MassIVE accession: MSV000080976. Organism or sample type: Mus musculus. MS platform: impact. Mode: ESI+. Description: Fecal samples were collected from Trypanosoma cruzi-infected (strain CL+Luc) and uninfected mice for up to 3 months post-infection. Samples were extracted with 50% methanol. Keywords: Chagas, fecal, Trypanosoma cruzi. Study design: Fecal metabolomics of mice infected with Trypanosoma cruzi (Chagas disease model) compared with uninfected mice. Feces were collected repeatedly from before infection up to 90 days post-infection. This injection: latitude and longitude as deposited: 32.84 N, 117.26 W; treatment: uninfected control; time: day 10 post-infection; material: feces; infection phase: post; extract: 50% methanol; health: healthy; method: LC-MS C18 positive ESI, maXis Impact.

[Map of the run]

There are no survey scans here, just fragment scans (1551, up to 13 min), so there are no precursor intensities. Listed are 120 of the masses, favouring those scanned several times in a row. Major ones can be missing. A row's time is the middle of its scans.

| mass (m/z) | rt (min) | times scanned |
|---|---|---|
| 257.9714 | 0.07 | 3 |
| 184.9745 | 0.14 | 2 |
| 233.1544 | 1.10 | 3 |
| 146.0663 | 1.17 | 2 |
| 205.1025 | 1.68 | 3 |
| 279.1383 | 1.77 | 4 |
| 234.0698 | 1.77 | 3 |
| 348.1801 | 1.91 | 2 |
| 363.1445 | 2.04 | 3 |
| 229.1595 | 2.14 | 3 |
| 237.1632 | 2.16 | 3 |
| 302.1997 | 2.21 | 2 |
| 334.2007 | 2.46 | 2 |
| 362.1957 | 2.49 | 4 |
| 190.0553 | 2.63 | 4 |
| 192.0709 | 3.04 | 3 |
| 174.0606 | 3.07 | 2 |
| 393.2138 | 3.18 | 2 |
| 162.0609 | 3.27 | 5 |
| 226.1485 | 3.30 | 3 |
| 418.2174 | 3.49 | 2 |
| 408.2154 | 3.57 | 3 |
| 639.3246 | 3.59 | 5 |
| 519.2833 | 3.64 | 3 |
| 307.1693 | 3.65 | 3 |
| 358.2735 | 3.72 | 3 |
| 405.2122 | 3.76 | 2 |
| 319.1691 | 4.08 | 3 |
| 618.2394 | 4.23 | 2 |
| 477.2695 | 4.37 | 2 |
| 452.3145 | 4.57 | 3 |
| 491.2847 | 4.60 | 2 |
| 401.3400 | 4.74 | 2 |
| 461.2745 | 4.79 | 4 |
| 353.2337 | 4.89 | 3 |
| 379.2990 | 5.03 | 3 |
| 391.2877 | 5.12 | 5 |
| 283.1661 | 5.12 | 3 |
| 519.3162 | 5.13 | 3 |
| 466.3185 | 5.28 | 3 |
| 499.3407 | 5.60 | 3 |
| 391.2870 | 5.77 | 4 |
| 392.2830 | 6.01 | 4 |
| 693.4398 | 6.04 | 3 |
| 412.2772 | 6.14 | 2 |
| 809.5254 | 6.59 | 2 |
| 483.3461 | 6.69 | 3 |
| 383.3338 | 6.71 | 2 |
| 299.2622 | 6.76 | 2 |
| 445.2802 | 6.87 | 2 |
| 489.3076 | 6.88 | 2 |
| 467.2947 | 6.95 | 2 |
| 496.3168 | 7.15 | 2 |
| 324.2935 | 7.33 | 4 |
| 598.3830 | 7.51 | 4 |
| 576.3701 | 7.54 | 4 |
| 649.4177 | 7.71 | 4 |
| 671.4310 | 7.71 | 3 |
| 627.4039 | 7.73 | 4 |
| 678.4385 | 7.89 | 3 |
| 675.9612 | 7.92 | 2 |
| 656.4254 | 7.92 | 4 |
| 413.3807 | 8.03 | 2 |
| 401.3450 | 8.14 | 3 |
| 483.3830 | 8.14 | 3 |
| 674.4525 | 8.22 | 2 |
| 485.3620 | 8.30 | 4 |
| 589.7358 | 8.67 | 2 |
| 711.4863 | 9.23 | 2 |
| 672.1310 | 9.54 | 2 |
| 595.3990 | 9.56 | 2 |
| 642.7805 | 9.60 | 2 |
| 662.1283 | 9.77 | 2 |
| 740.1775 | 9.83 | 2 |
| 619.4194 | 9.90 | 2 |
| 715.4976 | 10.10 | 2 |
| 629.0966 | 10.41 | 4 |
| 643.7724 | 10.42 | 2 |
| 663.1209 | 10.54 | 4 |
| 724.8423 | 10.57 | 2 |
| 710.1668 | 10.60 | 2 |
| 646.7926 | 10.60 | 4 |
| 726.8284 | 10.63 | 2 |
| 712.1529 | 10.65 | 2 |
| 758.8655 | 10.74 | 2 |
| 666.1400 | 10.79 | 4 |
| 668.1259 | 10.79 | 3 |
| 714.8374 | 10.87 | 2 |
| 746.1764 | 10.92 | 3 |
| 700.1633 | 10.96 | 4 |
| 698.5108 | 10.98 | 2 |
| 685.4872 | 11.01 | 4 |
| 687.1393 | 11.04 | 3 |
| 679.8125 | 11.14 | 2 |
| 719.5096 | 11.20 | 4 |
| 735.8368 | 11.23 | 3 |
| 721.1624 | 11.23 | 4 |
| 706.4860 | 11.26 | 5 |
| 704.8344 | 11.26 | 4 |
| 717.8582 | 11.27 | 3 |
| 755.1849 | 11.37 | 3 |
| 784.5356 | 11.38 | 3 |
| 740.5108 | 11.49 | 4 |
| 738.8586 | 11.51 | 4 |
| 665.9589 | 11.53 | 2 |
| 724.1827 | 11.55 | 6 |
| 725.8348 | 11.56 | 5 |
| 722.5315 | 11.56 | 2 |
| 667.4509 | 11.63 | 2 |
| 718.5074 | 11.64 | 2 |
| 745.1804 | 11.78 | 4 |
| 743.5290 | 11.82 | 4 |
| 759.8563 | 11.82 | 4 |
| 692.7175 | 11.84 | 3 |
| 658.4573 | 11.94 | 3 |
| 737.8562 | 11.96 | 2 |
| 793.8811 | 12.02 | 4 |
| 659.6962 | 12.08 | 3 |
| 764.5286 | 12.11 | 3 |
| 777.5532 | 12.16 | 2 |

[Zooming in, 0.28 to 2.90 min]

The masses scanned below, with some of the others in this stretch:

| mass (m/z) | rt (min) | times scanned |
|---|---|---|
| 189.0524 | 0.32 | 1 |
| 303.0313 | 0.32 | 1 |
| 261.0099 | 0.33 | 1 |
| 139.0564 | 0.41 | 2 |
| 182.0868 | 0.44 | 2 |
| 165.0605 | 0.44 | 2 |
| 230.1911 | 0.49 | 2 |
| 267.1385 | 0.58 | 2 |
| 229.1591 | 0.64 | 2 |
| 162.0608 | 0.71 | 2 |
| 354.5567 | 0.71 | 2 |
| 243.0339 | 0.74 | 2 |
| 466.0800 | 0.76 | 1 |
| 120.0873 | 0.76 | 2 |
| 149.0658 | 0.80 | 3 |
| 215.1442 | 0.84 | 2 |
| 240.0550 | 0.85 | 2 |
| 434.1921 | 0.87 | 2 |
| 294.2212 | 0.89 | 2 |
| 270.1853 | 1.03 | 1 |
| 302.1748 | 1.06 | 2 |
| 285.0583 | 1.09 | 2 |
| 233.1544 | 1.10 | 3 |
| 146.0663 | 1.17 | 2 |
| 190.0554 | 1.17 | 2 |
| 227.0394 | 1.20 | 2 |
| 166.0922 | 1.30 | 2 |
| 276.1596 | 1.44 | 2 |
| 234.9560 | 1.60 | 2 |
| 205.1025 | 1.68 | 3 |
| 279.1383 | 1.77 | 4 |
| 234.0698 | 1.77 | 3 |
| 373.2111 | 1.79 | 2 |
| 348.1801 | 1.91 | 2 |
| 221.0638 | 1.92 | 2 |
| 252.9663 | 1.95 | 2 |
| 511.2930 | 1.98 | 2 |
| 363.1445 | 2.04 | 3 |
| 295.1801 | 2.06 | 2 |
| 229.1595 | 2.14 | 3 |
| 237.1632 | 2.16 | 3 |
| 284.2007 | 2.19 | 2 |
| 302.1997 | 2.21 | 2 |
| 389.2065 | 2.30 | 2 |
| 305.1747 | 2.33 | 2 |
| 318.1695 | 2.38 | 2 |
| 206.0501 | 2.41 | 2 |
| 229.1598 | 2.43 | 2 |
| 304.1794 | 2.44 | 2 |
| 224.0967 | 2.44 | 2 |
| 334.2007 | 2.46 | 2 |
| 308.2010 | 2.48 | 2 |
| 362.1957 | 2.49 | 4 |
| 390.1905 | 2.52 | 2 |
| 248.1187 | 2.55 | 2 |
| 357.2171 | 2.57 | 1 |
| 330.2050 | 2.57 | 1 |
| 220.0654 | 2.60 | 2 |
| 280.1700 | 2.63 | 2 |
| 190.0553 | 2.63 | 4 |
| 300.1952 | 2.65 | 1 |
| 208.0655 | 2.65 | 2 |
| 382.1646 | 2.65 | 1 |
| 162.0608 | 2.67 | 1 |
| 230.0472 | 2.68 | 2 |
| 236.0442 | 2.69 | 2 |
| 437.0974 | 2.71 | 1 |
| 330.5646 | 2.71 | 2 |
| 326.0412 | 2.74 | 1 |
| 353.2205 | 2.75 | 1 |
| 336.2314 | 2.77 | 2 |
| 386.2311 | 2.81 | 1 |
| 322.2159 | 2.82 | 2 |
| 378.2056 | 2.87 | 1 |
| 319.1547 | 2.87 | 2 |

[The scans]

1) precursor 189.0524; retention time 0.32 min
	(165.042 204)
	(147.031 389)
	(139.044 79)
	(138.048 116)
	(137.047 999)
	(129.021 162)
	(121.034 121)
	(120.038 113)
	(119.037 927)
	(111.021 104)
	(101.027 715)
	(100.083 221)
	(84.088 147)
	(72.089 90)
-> No annotation.

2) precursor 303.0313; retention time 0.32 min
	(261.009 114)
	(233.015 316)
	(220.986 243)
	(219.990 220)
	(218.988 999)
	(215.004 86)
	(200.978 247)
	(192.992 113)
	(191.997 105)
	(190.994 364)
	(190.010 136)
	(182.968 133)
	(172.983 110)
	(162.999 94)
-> Reads as inorganic or metal-containing ion. This scan alone may not settle the call.

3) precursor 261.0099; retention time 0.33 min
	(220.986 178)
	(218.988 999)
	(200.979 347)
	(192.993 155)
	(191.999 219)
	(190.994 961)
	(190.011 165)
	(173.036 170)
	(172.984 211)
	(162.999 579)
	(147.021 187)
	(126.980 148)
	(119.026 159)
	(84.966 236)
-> Tentative formulas, best first: C9H10ClN2O3S+, score 0.15.

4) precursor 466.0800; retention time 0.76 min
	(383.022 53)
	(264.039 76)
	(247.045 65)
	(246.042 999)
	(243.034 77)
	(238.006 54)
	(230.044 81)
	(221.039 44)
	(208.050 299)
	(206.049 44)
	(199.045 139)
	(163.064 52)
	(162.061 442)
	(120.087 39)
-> Reads as calcium adduct ion (CaC17H20N3O10+).

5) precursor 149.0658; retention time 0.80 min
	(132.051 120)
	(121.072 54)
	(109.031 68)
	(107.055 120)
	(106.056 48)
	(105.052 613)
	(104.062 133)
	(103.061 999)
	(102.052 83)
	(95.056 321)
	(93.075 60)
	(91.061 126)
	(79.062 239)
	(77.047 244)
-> Neutral losses: C2H2O to 107.055, CH2O2 to 103.061.

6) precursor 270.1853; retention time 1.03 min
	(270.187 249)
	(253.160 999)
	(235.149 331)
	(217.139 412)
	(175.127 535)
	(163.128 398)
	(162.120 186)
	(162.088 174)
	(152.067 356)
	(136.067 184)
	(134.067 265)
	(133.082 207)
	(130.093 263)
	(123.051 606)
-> Neutral losses: NH3 to 253.160, H2O + NH3 to 235.149.

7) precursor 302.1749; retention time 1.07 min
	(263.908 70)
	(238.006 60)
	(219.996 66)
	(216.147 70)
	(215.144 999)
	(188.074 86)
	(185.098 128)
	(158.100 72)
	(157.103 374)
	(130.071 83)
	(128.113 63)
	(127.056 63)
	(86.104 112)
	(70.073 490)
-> Small ions: 157.103 C12H13+, 127.056 C10H7+.

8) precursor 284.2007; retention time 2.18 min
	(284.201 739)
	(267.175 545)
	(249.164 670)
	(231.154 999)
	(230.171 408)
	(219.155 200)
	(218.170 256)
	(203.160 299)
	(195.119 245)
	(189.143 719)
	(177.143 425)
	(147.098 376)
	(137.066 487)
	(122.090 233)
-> Ion formula probably C14H26N3O3+. This scan alone may not settle the call. Much of the strong signal is not assigned to this ion.

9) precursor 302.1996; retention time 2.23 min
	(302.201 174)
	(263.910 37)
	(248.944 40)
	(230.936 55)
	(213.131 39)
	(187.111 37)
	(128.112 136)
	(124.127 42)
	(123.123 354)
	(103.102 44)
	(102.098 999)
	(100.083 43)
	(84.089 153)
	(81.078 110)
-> Ion formula probably C15H28NO5+. This scan alone may not settle the call. Much of the strong signal is not assigned to this ion.

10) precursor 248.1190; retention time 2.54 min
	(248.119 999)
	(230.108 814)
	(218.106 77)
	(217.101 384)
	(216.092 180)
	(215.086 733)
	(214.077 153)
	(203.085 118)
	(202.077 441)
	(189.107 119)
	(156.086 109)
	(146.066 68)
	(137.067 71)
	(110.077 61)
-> Neutral losses: H2O to 230.108, CH4O to 216.092, C2H6O to 202.077.

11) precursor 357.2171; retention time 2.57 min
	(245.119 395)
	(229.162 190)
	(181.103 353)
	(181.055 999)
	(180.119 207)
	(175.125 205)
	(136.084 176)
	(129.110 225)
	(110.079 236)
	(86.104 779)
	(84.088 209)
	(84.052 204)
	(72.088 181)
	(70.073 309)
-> Unassigned.

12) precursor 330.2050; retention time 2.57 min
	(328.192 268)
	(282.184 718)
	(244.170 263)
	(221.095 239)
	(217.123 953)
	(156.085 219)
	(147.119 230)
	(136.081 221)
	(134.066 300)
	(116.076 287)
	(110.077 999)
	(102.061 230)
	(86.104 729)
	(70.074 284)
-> Ion formula probably C15H28N3O5+. This scan alone may not settle the call. Much of the strong signal is not assigned to this ion.

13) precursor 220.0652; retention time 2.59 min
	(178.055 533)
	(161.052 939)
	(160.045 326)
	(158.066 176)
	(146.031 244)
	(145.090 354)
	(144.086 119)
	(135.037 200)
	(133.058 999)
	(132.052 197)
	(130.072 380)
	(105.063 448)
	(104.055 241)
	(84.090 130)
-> Neutral losses: C2H2O to 178.055, C2H4O2 to 160.045.

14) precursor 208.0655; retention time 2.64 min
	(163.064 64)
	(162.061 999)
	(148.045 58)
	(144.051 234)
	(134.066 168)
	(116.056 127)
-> Ion formula probably C7H14NO4S+. This scan alone may not settle the call.

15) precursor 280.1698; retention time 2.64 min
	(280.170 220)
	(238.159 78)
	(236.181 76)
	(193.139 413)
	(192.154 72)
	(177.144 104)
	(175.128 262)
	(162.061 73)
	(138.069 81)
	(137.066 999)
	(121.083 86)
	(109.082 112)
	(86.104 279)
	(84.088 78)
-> Ion formula probably C14H22N3O3+. This scan alone may not settle the call. Much of the strong signal is not assigned to this ion.

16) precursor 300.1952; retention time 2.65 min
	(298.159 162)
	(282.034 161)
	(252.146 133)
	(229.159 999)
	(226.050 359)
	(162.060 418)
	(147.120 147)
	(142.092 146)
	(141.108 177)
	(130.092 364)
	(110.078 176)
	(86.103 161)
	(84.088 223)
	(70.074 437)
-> Ion formula probably C14H26N3O4+. This scan alone may not settle the call. Much of the strong signal is not assigned to this ion.

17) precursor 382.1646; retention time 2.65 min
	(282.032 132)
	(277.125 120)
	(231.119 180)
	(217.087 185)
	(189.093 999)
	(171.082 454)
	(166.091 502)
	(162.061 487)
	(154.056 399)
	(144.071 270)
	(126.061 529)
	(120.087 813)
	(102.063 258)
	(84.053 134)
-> Ion formula probably C17H24N3O7+. This scan alone may not settle the call.

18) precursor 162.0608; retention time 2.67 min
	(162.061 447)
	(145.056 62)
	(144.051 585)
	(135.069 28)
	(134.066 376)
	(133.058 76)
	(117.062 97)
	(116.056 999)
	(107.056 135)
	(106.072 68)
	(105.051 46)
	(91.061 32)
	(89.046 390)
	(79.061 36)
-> Neutral losses: H2O to 144.051, CO to 134.066, CH2O2 to 116.056.

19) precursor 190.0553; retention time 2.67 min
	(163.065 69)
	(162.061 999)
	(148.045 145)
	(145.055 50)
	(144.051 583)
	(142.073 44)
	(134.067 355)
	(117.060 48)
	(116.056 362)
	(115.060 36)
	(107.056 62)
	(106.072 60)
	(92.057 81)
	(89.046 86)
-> Reads as metal adduct ion.

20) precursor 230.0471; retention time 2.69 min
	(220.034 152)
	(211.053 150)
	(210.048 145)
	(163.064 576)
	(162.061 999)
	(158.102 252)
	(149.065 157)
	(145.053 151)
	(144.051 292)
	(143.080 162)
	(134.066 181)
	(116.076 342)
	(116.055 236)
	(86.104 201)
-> Ion formula probably C7H13NNaO4S+. This ion alone may not settle the call. Much of the strong signal is not assigned to this ion.

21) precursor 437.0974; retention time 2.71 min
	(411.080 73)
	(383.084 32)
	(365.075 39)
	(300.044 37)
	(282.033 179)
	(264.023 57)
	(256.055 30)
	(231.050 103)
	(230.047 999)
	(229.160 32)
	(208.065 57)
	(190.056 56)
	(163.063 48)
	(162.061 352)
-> Ion formula probably C20H18N2NaO8+.
Peak formulas, by exact mass: 411.080 = C18H16N2NaO8+ (loss of C2H2); 230.047 = C12H8NO4+

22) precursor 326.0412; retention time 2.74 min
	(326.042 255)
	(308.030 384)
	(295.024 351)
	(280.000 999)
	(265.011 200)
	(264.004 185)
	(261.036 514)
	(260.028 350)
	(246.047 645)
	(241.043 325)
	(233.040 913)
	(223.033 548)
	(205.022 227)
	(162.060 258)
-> Composition C11H12N5O3S2+; not identified further.

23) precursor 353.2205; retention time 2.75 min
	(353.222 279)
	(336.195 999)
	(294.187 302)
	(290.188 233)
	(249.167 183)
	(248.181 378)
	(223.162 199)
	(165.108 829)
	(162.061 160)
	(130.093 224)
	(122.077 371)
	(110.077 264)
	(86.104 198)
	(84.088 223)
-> Neutral losses: NH3 to 336.195.

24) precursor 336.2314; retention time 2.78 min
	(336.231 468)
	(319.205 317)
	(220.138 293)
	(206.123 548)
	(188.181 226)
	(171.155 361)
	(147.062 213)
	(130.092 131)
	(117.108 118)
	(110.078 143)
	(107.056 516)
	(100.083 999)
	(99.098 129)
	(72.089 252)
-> Composition C18H30N3O3+; not identified further. This scan alone may not settle the call. Much of the strong signal is not assigned to this ion.

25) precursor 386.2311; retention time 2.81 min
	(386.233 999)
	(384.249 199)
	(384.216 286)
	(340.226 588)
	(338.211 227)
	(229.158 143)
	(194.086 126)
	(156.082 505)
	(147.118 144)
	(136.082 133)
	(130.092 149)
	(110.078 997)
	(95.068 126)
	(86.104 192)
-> Ion formula probably C18H32N3O6+. This scan alone may not settle the call.

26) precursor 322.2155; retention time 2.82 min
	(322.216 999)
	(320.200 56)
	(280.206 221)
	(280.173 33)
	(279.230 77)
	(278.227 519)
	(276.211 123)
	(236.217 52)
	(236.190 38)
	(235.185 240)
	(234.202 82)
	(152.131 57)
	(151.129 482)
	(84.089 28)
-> Neutral losses: C2H2O to 280.206, CO2 to 278.227, CH2O2 to 276.211.

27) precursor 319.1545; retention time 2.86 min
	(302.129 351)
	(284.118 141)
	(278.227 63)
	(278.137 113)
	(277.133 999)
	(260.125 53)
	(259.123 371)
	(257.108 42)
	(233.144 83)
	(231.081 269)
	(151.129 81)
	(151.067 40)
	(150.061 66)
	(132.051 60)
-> Ion formula probably C14H19N6O3+. This scan alone may not settle the call.
Peak formulas, by exact mass: 302.129 = C14H16N5O3+ (loss of NH3); 284.118 = C14H14N5O2+ (loss of H2O + NH3); 277.133 = C13H17N4O3+ (loss of CH2N2)

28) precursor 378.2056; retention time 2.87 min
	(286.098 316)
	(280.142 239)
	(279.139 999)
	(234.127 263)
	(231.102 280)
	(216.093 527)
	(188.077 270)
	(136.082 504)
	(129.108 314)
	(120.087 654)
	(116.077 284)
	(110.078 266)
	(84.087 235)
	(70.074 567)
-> Unknown.

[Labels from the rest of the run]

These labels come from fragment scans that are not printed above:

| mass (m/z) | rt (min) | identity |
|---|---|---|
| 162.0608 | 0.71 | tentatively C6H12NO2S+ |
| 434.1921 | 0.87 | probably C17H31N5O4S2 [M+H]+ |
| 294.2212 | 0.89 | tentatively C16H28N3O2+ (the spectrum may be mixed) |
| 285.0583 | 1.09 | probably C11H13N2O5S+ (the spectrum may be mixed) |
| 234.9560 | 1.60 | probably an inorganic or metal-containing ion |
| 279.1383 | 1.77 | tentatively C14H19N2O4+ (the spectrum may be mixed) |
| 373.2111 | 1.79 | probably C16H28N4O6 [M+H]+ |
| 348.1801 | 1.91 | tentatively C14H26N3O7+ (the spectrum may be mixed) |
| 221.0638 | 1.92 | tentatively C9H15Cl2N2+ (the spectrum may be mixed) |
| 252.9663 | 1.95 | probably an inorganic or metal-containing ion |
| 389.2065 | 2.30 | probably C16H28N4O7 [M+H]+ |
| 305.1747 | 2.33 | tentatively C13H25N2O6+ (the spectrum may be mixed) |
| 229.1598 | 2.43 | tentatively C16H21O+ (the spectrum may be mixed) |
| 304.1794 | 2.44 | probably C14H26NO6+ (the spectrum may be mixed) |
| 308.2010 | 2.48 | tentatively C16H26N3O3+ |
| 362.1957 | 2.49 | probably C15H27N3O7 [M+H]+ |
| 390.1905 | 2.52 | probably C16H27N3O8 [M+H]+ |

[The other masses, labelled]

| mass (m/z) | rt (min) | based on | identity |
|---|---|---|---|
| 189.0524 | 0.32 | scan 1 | no label |
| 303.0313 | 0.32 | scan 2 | probably an inorganic or metal-containing ion |
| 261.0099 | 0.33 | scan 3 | no label |
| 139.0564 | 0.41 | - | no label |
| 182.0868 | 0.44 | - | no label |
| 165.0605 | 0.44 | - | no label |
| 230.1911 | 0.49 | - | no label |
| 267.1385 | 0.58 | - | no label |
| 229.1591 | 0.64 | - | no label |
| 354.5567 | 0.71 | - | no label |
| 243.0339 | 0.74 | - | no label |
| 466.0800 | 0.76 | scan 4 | probably a calcium adduct ion |
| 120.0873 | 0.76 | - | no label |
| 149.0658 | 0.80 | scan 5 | no label |
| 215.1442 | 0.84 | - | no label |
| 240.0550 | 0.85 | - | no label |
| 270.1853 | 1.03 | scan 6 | no label |
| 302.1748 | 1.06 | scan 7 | no label |
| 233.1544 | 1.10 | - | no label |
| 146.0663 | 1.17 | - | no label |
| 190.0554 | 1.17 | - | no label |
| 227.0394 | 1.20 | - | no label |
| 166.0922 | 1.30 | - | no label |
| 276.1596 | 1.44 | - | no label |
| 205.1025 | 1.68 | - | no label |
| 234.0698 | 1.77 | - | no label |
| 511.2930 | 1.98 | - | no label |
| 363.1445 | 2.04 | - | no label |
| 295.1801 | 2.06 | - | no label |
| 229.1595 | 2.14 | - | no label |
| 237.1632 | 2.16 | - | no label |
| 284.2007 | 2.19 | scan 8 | tentatively C14H26N3O3+ (the spectrum may be mixed) |
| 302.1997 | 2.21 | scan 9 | tentatively C15H28NO5+ (the spectrum may be mixed) |
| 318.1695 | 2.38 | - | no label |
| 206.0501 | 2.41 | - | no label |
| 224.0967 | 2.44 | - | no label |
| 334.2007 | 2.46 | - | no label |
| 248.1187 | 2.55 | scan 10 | no label |
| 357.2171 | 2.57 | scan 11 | no label |
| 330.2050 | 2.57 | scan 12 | tentatively C15H28N3O5+ (the spectrum may be mixed) |
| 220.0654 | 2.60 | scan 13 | no label |
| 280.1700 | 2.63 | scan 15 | tentatively C14H22N3O3+ (the spectrum may be mixed) |
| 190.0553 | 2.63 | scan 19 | probably a metal adduct ion |
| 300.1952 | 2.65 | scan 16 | tentatively C14H26N3O4+ (the spectrum may be mixed) |
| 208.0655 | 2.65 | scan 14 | tentatively C7H14NO4S+ |
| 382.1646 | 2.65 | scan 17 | tentatively C17H24N3O7+ |
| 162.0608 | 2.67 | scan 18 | no label |
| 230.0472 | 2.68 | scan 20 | tentatively C7H13NNaO4S+ (the spectrum may be mixed) |
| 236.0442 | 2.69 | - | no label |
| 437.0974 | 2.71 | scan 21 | tentatively C20H18N2NaO8+ |
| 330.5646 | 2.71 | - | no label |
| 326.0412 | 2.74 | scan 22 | probably C11H12N5O3S2+ |
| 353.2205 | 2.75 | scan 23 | no label |
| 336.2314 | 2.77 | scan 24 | probably C18H30N3O3+ (the spectrum may be mixed) |
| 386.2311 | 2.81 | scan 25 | tentatively C18H32N3O6+ |
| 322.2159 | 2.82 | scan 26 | no label |
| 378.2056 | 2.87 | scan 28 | no label |
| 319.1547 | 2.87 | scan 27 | tentatively C14H19N6O3+ |